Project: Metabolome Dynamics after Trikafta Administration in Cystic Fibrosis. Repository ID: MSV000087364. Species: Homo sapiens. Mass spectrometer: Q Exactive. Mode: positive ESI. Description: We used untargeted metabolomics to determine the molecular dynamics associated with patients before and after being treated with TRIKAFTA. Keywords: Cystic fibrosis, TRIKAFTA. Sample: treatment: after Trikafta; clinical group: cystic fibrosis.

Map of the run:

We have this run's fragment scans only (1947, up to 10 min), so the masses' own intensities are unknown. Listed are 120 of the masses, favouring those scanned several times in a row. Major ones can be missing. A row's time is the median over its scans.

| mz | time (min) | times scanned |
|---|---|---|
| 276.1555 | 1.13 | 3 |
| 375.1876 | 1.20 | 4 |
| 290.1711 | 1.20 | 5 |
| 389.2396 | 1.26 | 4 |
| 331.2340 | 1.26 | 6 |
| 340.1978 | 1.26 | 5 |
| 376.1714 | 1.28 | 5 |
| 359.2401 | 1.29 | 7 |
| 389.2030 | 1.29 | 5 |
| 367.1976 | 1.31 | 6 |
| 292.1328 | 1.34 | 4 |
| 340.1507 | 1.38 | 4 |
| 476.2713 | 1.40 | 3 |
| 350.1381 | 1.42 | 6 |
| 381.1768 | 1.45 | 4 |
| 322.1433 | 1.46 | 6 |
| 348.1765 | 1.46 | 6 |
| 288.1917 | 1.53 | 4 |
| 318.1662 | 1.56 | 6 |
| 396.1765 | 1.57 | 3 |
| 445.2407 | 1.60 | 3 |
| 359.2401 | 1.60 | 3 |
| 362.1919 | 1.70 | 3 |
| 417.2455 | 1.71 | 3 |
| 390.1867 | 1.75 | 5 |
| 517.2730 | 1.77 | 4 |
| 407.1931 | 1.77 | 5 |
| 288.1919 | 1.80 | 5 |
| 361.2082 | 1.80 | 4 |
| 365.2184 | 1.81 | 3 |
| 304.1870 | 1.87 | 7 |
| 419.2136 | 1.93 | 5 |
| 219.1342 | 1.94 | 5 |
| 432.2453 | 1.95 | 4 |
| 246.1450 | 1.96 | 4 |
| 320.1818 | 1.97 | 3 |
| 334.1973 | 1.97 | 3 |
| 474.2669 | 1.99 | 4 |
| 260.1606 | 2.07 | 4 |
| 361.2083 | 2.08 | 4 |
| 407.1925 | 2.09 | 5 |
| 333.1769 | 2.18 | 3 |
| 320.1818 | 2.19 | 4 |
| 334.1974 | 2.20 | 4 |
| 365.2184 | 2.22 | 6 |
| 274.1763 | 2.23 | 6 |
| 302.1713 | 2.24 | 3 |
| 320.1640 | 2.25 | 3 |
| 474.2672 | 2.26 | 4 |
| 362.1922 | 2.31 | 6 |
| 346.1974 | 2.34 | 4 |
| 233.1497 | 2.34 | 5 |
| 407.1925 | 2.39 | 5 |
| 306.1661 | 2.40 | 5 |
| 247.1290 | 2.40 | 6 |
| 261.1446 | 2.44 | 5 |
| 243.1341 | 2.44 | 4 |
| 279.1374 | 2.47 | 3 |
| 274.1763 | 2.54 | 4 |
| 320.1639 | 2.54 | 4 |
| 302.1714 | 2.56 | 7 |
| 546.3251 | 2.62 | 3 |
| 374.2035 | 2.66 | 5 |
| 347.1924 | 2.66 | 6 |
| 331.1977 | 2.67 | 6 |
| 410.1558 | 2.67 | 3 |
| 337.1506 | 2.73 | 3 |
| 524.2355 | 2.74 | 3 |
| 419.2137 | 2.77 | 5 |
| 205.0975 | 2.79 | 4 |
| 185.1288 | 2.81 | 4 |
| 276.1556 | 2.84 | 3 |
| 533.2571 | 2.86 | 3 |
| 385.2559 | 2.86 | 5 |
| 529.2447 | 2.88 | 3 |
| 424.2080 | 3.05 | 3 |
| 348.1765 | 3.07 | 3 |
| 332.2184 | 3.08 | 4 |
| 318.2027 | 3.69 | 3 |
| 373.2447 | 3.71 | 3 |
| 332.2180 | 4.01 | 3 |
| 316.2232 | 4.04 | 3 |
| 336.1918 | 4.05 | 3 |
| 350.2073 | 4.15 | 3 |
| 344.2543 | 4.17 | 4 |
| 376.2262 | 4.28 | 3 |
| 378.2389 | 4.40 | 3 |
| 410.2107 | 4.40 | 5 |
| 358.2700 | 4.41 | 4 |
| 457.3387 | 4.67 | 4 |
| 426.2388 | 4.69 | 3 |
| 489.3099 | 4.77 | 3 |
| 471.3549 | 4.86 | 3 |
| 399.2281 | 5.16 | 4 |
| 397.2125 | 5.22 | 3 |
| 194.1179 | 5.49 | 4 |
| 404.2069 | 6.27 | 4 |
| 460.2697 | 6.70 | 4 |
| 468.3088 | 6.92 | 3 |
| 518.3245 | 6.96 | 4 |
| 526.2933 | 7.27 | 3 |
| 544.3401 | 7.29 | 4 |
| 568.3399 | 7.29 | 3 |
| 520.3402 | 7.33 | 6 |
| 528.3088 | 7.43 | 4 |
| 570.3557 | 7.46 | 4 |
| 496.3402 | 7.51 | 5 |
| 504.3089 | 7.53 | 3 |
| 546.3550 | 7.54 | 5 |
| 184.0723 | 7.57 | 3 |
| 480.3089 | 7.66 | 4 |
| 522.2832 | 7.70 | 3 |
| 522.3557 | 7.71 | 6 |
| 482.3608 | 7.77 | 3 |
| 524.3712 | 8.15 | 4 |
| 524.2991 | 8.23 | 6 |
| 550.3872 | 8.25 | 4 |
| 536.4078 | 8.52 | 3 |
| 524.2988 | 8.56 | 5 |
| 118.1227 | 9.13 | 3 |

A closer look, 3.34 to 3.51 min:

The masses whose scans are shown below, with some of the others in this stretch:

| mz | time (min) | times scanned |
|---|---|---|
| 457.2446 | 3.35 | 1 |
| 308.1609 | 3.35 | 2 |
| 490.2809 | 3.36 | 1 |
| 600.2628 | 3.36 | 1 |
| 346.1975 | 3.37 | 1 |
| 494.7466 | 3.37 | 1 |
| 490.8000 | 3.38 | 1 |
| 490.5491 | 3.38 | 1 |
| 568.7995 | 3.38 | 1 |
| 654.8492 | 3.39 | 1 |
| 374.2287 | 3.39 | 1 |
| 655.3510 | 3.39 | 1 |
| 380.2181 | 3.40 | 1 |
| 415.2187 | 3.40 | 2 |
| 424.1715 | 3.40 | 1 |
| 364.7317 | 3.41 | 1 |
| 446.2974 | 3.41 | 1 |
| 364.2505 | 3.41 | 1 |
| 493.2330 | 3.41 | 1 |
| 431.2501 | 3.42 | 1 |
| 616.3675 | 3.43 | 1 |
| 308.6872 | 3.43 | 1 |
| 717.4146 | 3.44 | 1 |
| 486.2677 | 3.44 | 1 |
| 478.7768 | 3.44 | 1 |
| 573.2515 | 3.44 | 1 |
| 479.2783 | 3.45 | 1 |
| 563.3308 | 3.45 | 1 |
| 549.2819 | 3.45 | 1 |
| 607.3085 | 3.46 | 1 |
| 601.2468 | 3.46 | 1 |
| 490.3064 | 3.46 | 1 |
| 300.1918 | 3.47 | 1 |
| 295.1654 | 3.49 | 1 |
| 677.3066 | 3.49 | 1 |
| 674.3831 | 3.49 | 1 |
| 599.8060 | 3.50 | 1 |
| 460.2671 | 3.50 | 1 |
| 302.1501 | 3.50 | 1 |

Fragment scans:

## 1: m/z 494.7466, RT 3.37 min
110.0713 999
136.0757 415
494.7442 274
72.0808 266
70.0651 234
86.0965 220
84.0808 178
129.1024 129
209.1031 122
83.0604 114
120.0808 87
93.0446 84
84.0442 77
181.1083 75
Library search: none. Formula: undetermined. By mass alone: 136.0757 C8H10NO+, 110.0713 C5H8N3+, 86.0965 C5H12N+, 72.0808 C4H10N+, 70.0651 C4H8N+. Commonly read as 136.0757 (tyrosine immonium), 110.0713 (histidine immonium), 86.0965 (leucine or isoleucine immonium), though other structures fit.

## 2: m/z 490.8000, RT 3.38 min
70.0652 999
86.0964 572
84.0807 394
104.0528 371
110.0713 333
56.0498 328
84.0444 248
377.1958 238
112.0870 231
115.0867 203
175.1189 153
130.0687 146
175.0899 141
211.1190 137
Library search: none. Formula: undetermined. By mass alone: 110.0713 C5H8N3+, 86.0964 C5H12N+, 84.0807 C5H10N+, 70.0652 C4H8N+, 56.0498 C3H6N+. Commonly read as 110.0713 (histidine immonium), 86.0964 (leucine or isoleucine immonium), 84.0807 (lysine or pipecolate immonium), though other structures fit.

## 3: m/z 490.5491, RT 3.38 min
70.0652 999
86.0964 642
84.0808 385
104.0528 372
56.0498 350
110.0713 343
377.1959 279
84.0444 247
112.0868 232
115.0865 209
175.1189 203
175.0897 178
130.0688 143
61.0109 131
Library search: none. Formula: undetermined. By mass alone: 110.0713 C5H8N3+, 86.0964 C5H12N+, 84.0808 C5H10N+, 70.0652 C4H8N+, 56.0498 C3H6N+. Commonly read as 110.0713 (histidine immonium), 86.0964 (leucine or isoleucine immonium), 84.0808 (lysine or pipecolate immonium), though other structures fit.

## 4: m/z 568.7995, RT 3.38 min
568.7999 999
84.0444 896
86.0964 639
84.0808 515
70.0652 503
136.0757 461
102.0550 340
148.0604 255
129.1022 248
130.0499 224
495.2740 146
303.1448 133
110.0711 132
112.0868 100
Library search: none. Formula: undetermined. By mass alone: 136.0757 C8H10NO+, 86.0964 C5H12N+, 84.0808 C5H10N+, 84.0444 C4H6NO+, 70.0652 C4H8N+. Commonly read as 136.0757 (tyrosine immonium), 86.0964 (leucine or isoleucine immonium), 84.0808 (lysine or pipecolate immonium), though other structures fit.

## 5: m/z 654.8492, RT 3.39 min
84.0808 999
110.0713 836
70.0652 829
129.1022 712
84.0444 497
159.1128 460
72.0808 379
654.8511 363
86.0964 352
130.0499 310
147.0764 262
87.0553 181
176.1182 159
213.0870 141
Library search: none. Formula: undetermined. By mass alone: 129.1022 C6H13N2O+, 110.0713 C5H8N3+, 84.0808 C5H10N+, 84.0444 C4H6NO+, 70.0652 C4H8N+. Commonly read as 110.0713 (histidine immonium), 84.0808 (lysine or pipecolate immonium), 84.0444 (glutamate or glutamine fragment), though other structures fit.

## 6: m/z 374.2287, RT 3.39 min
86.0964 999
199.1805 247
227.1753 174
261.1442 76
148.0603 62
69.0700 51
[M+H]+ of C17H31N3O6; a weak lead is Ile-Ile-Glu, CCC(C)C(N)C(=O)NC(C(=O)NC(CCC(=O)O)C(=O)O)C(C)CC or something close to it.
Possible structures for C17H31N3O6 [M+H]+ (probability):
Ile-Ile-Glu, CCC(C)C(N)C(=O)NC(C(=O)NC(CCC(=O)O)C(=O)O)C(C)CC: 17%
Leu-Leu-Glu, CC(C)CC(N)C(=O)NC(CC(C)C)C(=O)NC(CCC(=O)O)C(=O)O: 10%
Ile-Leu-Glu, CCC(C)C(N)C(=O)NC(CC(C)C)C(=O)NC(CCC(=O)O)C(=O)O: 7%
Leu-Ile-Glu, CCC(C)C(NC(=O)C(N)CC(C)C)C(=O)NC(CCC(=O)O)C(=O)O: 5%
none of these: 61%

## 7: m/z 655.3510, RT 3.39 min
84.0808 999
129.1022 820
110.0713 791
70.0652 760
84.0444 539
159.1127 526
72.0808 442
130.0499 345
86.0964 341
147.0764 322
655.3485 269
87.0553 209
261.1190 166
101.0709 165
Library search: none. Ranked ion formulas (unconfirmed): C26H51N6O13+ 0.11. By mass alone: 129.1022 C6H13N2O+, 110.0713 C5H8N3+, 84.0808 C5H10N+, 84.0444 C4H6NO+, 70.0652 C4H8N+. Commonly read as 110.0713 (histidine immonium), 84.0808 (lysine or pipecolate immonium), 84.0444 (glutamate or glutamine fragment), though other structures fit.

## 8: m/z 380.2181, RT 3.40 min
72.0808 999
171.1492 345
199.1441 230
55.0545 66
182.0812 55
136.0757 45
[M+H]+ of C19H29N3O5; probably Val-Val-Tyr, CC(C)C(N)C(=O)NC(C(=O)NC(Cc1ccc(O)cc1)C(=O)O)C(C)C or a near isomer. Likely class: Polypeptides.

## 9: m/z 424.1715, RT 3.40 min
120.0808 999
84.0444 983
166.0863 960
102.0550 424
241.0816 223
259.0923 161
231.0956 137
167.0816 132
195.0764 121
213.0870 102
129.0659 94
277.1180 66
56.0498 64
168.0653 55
[M+H]+ of C19H25N3O8; a weak lead is Glu-Glu-Phe, NC(CCC(=O)O)C(=O)NC(CCC(=O)O)C(=O)NC(Cc1ccccc1)C(=O)O or something close to it. Likely class: Polypeptides.

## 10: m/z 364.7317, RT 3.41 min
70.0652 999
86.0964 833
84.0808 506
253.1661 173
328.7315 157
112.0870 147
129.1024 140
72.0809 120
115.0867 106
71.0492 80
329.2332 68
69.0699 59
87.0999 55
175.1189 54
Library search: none. Formula: undetermined. By mass alone: 129.1024 C6H13N2O+, 112.0870 C5H10N3+, 86.0964 C5H12N+, 84.0808 C5H10N+, 70.0652 C4H8N+. Commonly read as 86.0964 (leucine or isoleucine immonium), 84.0808 (lysine or pipecolate immonium), 70.0652 (proline immonium), though other structures fit.

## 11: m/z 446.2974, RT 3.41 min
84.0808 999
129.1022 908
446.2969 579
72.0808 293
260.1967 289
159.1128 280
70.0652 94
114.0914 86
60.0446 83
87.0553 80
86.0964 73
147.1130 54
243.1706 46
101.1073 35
Peaks explained: 260.1967 C12H26N3O3+, 129.1022 C6H13N2O+, 84.0808 C5H10N+, 72.0808 C4H10N+. Likely formula C20H39N5O6 ([M+H]+, ion C20H40N5O6+).

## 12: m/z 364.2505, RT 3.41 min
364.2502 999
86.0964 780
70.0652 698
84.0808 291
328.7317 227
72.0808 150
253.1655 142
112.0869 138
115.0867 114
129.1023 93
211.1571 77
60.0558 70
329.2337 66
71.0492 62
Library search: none. Formula: undetermined. By mass alone: 112.0869 C5H10N3+, 86.0964 C5H12N+, 84.0808 C5H10N+, 72.0808 C4H10N+, 70.0652 C4H8N+. Commonly read as 86.0964 (leucine or isoleucine immonium), 84.0808 (lysine or pipecolate immonium), 70.0652 (proline immonium), though other structures fit.

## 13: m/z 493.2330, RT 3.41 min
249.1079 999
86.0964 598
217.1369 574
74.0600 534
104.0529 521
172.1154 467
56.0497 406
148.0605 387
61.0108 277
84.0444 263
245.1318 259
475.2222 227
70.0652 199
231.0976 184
Likely formula C20H36N4O8S ([M+H]+, ion C20H37N4O8S+).
Possible structures for C20H36N4O8S [M+H]+ (probability):
CSCCC(N)C(=O)NC(CC(C)C)C(=O)NC(C(=O)NC(CCC(=O)O)C(=O)O)C(C)O (in silico): 9%
CCC(C)C(NC(=O)C(N)CCSC)C(=O)NC(C(=O)NC(CCC(=O)O)C(=O)O)C(C)O (in silico): 7%
none of these: 84%

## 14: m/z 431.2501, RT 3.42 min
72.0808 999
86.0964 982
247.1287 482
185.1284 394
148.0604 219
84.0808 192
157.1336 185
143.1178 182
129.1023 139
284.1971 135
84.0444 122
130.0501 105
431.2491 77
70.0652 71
Likely formula C19H34N4O7 ([M+H]+, ion C19H35N4O7+).

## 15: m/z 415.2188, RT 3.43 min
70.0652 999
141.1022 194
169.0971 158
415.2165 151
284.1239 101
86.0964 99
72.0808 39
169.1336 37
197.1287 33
Fragment formulas: 284.1239 C12H18N3O5+, 169.0971 C8H13N2O2+, 141.1022 C7H13N2O+, 86.0964 C5H12N+, 70.0652 C4H8N+. Likely formula C18H30N4O7 ([M+H]+, ion C18H31N4O7+). Likely class: Polypeptides.

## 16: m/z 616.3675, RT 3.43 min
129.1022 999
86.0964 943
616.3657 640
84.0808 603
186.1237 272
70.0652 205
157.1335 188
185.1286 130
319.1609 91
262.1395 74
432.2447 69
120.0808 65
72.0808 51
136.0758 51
Assigned product ions: 186.1237 C8H16N3O2+, 129.1022 C6H13N2O+, 86.0964 C5H12N+, 84.0808 C5H10N+. Ion formula probably C27H50N7O9+.

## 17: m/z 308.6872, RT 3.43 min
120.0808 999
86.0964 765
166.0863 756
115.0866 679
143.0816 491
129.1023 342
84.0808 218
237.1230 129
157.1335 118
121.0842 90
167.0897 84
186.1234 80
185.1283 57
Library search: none. Formula: undetermined. By mass alone: 86.0964 C5H12N+, 84.0808 C5H10N+. Commonly read as 86.0964 (leucine or isoleucine immonium), 84.0808 (lysine or pipecolate immonium), though other structures fit.

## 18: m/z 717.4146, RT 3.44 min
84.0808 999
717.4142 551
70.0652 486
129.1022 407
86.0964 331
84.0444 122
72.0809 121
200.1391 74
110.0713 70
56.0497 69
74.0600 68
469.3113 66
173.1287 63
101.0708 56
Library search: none. Ranked ion formulas (unconfirmed): C31H57N8O11+ 0.13. By mass alone: 129.1022 C6H13N2O+, 86.0964 C5H12N+, 84.0808 C5H10N+, 84.0444 C4H6NO+, 70.0652 C4H8N+. Commonly read as 86.0964 (leucine or isoleucine immonium), 84.0808 (lysine or pipecolate immonium), 70.0652 (proline immonium), though other structures fit.

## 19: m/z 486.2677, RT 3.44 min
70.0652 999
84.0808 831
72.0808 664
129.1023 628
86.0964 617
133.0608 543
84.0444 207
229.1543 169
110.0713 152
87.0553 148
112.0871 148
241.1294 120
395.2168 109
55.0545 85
Ion formula probably C20H36N7O7+. Another ion of the same compound would help confirm this.

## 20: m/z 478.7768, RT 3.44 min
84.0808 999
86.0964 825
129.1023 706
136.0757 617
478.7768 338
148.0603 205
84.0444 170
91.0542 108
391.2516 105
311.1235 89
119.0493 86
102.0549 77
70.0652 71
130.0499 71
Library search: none. Formula: undetermined. By mass alone: 148.0603 C5H10NO4+, 136.0757 C8H10NO+, 129.1023 C6H13N2O+, 86.0964 C5H12N+, 84.0808 C5H10N+. Commonly read as 136.0757 (tyrosine immonium), 86.0964 (leucine or isoleucine immonium), 84.0808 (lysine or pipecolate immonium), though other structures fit.

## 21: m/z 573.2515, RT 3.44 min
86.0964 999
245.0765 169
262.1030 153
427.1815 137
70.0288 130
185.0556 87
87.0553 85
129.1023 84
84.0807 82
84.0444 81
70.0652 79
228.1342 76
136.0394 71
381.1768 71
Likely formula C23H36N6O11 ([M+H]+, ion C23H37N6O11+).

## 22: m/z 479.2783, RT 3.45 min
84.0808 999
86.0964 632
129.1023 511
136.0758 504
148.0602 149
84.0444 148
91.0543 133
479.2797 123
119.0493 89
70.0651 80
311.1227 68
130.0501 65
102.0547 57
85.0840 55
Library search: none. Formula: undetermined. By mass alone: 148.0602 C5H10NO4+, 136.0758 C8H10NO+, 129.1023 C6H13N2O+, 86.0964 C5H12N+, 84.0808 C5H10N+. Commonly read as 136.0758 (tyrosine immonium), 86.0964 (leucine or isoleucine immonium), 84.0808 (lysine or pipecolate immonium), though other structures fit.

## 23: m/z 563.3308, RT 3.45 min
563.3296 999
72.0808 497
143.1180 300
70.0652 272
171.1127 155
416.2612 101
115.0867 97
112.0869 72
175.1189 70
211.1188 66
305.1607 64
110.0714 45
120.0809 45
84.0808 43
Ion formula probably C26H43N8O6+. Another ion of the same compound would help confirm this.

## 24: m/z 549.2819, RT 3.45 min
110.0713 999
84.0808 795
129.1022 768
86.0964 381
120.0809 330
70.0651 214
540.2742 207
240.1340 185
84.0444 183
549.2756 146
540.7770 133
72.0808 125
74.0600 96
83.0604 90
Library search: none. Ranked ion formulas (unconfirmed): C29H37N6O5+ 0.27. By mass alone: 129.1022 C6H13N2O+, 120.0809 C8H10N+, 110.0713 C5H8N3+, 86.0964 C5H12N+, 84.0808 C5H10N+. Commonly read as 120.0809 (phenylalanine immonium), 110.0713 (histidine immonium), 86.0964 (leucine or isoleucine immonium), though other structures fit.

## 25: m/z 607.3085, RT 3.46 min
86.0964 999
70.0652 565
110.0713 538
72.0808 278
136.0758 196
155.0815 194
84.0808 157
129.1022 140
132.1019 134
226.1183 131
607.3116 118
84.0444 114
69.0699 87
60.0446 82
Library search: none. Ranked ion formulas (unconfirmed): C28H43N6O9+ 0.16. By mass alone: 136.0758 C8H10NO+, 110.0713 C5H8N3+, 86.0964 C5H12N+, 72.0808 C4H10N+, 70.0652 C4H8N+. Commonly read as 136.0758 (tyrosine immonium), 110.0713 (histidine immonium), 86.0964 (leucine or isoleucine immonium), though other structures fit.

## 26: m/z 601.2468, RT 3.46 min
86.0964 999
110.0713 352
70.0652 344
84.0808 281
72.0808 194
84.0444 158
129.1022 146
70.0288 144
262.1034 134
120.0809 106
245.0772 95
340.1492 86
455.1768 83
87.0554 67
Likely formula C24H36N6O12 ([M+H]+, ion C24H37N6O12+). This scan alone may not settle the call.
Possible structures for C24H36N6O12 [M+H]+ (probability):
CC(C)CC(NC(=O)C(CC(=O)O)NC(=O)C1CCC(=O)N1)C(=O)NC(CC(N)=O)C(=O)NC(CCC(=O)O)C(=O)O (in silico): 13%
none of these: 87%

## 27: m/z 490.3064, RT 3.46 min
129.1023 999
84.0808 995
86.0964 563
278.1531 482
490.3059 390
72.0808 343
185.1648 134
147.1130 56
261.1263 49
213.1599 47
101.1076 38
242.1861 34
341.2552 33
Likely formula C22H43N5O5S ([M+H]+, ion C22H44N5O5S+). Likely class: Polypeptides.

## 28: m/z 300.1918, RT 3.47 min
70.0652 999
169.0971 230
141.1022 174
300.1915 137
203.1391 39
Fragments: 169.0971 C8H13N2O2+, 70.0652 C4H8N+. Likely formula C14H25N3O4 ([M+H]+, ion C14H26N3O4+). Likely class: Carboxylic acids and derivatives.
Possible structures for C14H25N3O4 [M+H]+ (probability):
Ala-Ile-Pro, CCC(C)C(NC(=O)C(C)N)C(=O)N1CCCC1C(=O)O: 20%
Ala-Leu-Pro, CC(C)CC(NC(=O)C(C)N)C(=O)N1CCCC1C(=O)O: 7%
none of these: 73%

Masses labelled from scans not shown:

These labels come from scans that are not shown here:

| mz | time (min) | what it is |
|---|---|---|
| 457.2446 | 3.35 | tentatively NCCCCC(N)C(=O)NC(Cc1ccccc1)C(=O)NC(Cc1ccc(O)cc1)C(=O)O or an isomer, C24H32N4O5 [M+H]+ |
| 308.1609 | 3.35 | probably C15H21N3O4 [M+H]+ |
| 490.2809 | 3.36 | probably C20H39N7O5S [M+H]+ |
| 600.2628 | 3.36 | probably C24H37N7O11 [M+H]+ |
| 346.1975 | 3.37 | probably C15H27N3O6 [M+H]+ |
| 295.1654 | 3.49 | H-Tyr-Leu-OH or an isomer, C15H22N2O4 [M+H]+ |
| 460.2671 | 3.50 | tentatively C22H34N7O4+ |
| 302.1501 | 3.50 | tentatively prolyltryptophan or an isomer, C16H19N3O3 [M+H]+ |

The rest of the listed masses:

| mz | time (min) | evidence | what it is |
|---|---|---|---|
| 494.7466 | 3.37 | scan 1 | unassigned |
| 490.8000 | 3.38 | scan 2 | unassigned |
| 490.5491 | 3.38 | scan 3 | unassigned |
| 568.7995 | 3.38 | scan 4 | unassigned |
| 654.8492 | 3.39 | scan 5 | unassigned |
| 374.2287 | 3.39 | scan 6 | tentatively Ile-Ile-Glu or an isomer, C17H31N3O6 [M+H]+ |
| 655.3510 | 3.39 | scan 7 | unassigned |
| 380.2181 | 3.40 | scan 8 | likely Val-Val-Tyr or an isomer, C19H29N3O5 [M+H]+ |
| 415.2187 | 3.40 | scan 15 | probably C18H30N4O7 [M+H]+ |
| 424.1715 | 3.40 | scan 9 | tentatively Glu-Glu-Phe or an isomer, C19H25N3O8 [M+H]+ |
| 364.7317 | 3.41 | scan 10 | unassigned |
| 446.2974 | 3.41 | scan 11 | probably C20H39N5O6 [M+H]+ |
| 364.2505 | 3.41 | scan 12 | unassigned |
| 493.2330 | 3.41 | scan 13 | probably C20H36N4O8S [M+H]+ |
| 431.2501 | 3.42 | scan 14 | probably C19H34N4O7 [M+H]+ |
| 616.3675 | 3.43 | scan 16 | tentatively C27H50N7O9+ |
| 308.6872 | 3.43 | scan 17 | unassigned |
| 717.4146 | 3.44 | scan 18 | unassigned |
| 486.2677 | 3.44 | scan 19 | tentatively C20H36N7O7+ |
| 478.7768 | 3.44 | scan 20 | unassigned |
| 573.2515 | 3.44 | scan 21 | probably C23H36N6O11 [M+H]+ |
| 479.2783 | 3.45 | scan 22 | unassigned |
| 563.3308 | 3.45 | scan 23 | tentatively C26H43N8O6+ |
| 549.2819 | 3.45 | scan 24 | unassigned |
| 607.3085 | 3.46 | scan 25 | unassigned |
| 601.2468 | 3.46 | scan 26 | probably C24H36N6O12 [M+H]+ |
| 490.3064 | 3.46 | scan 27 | probably C22H43N5O5S [M+H]+ |
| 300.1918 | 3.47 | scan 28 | probably C14H25N3O4 [M+H]+ |
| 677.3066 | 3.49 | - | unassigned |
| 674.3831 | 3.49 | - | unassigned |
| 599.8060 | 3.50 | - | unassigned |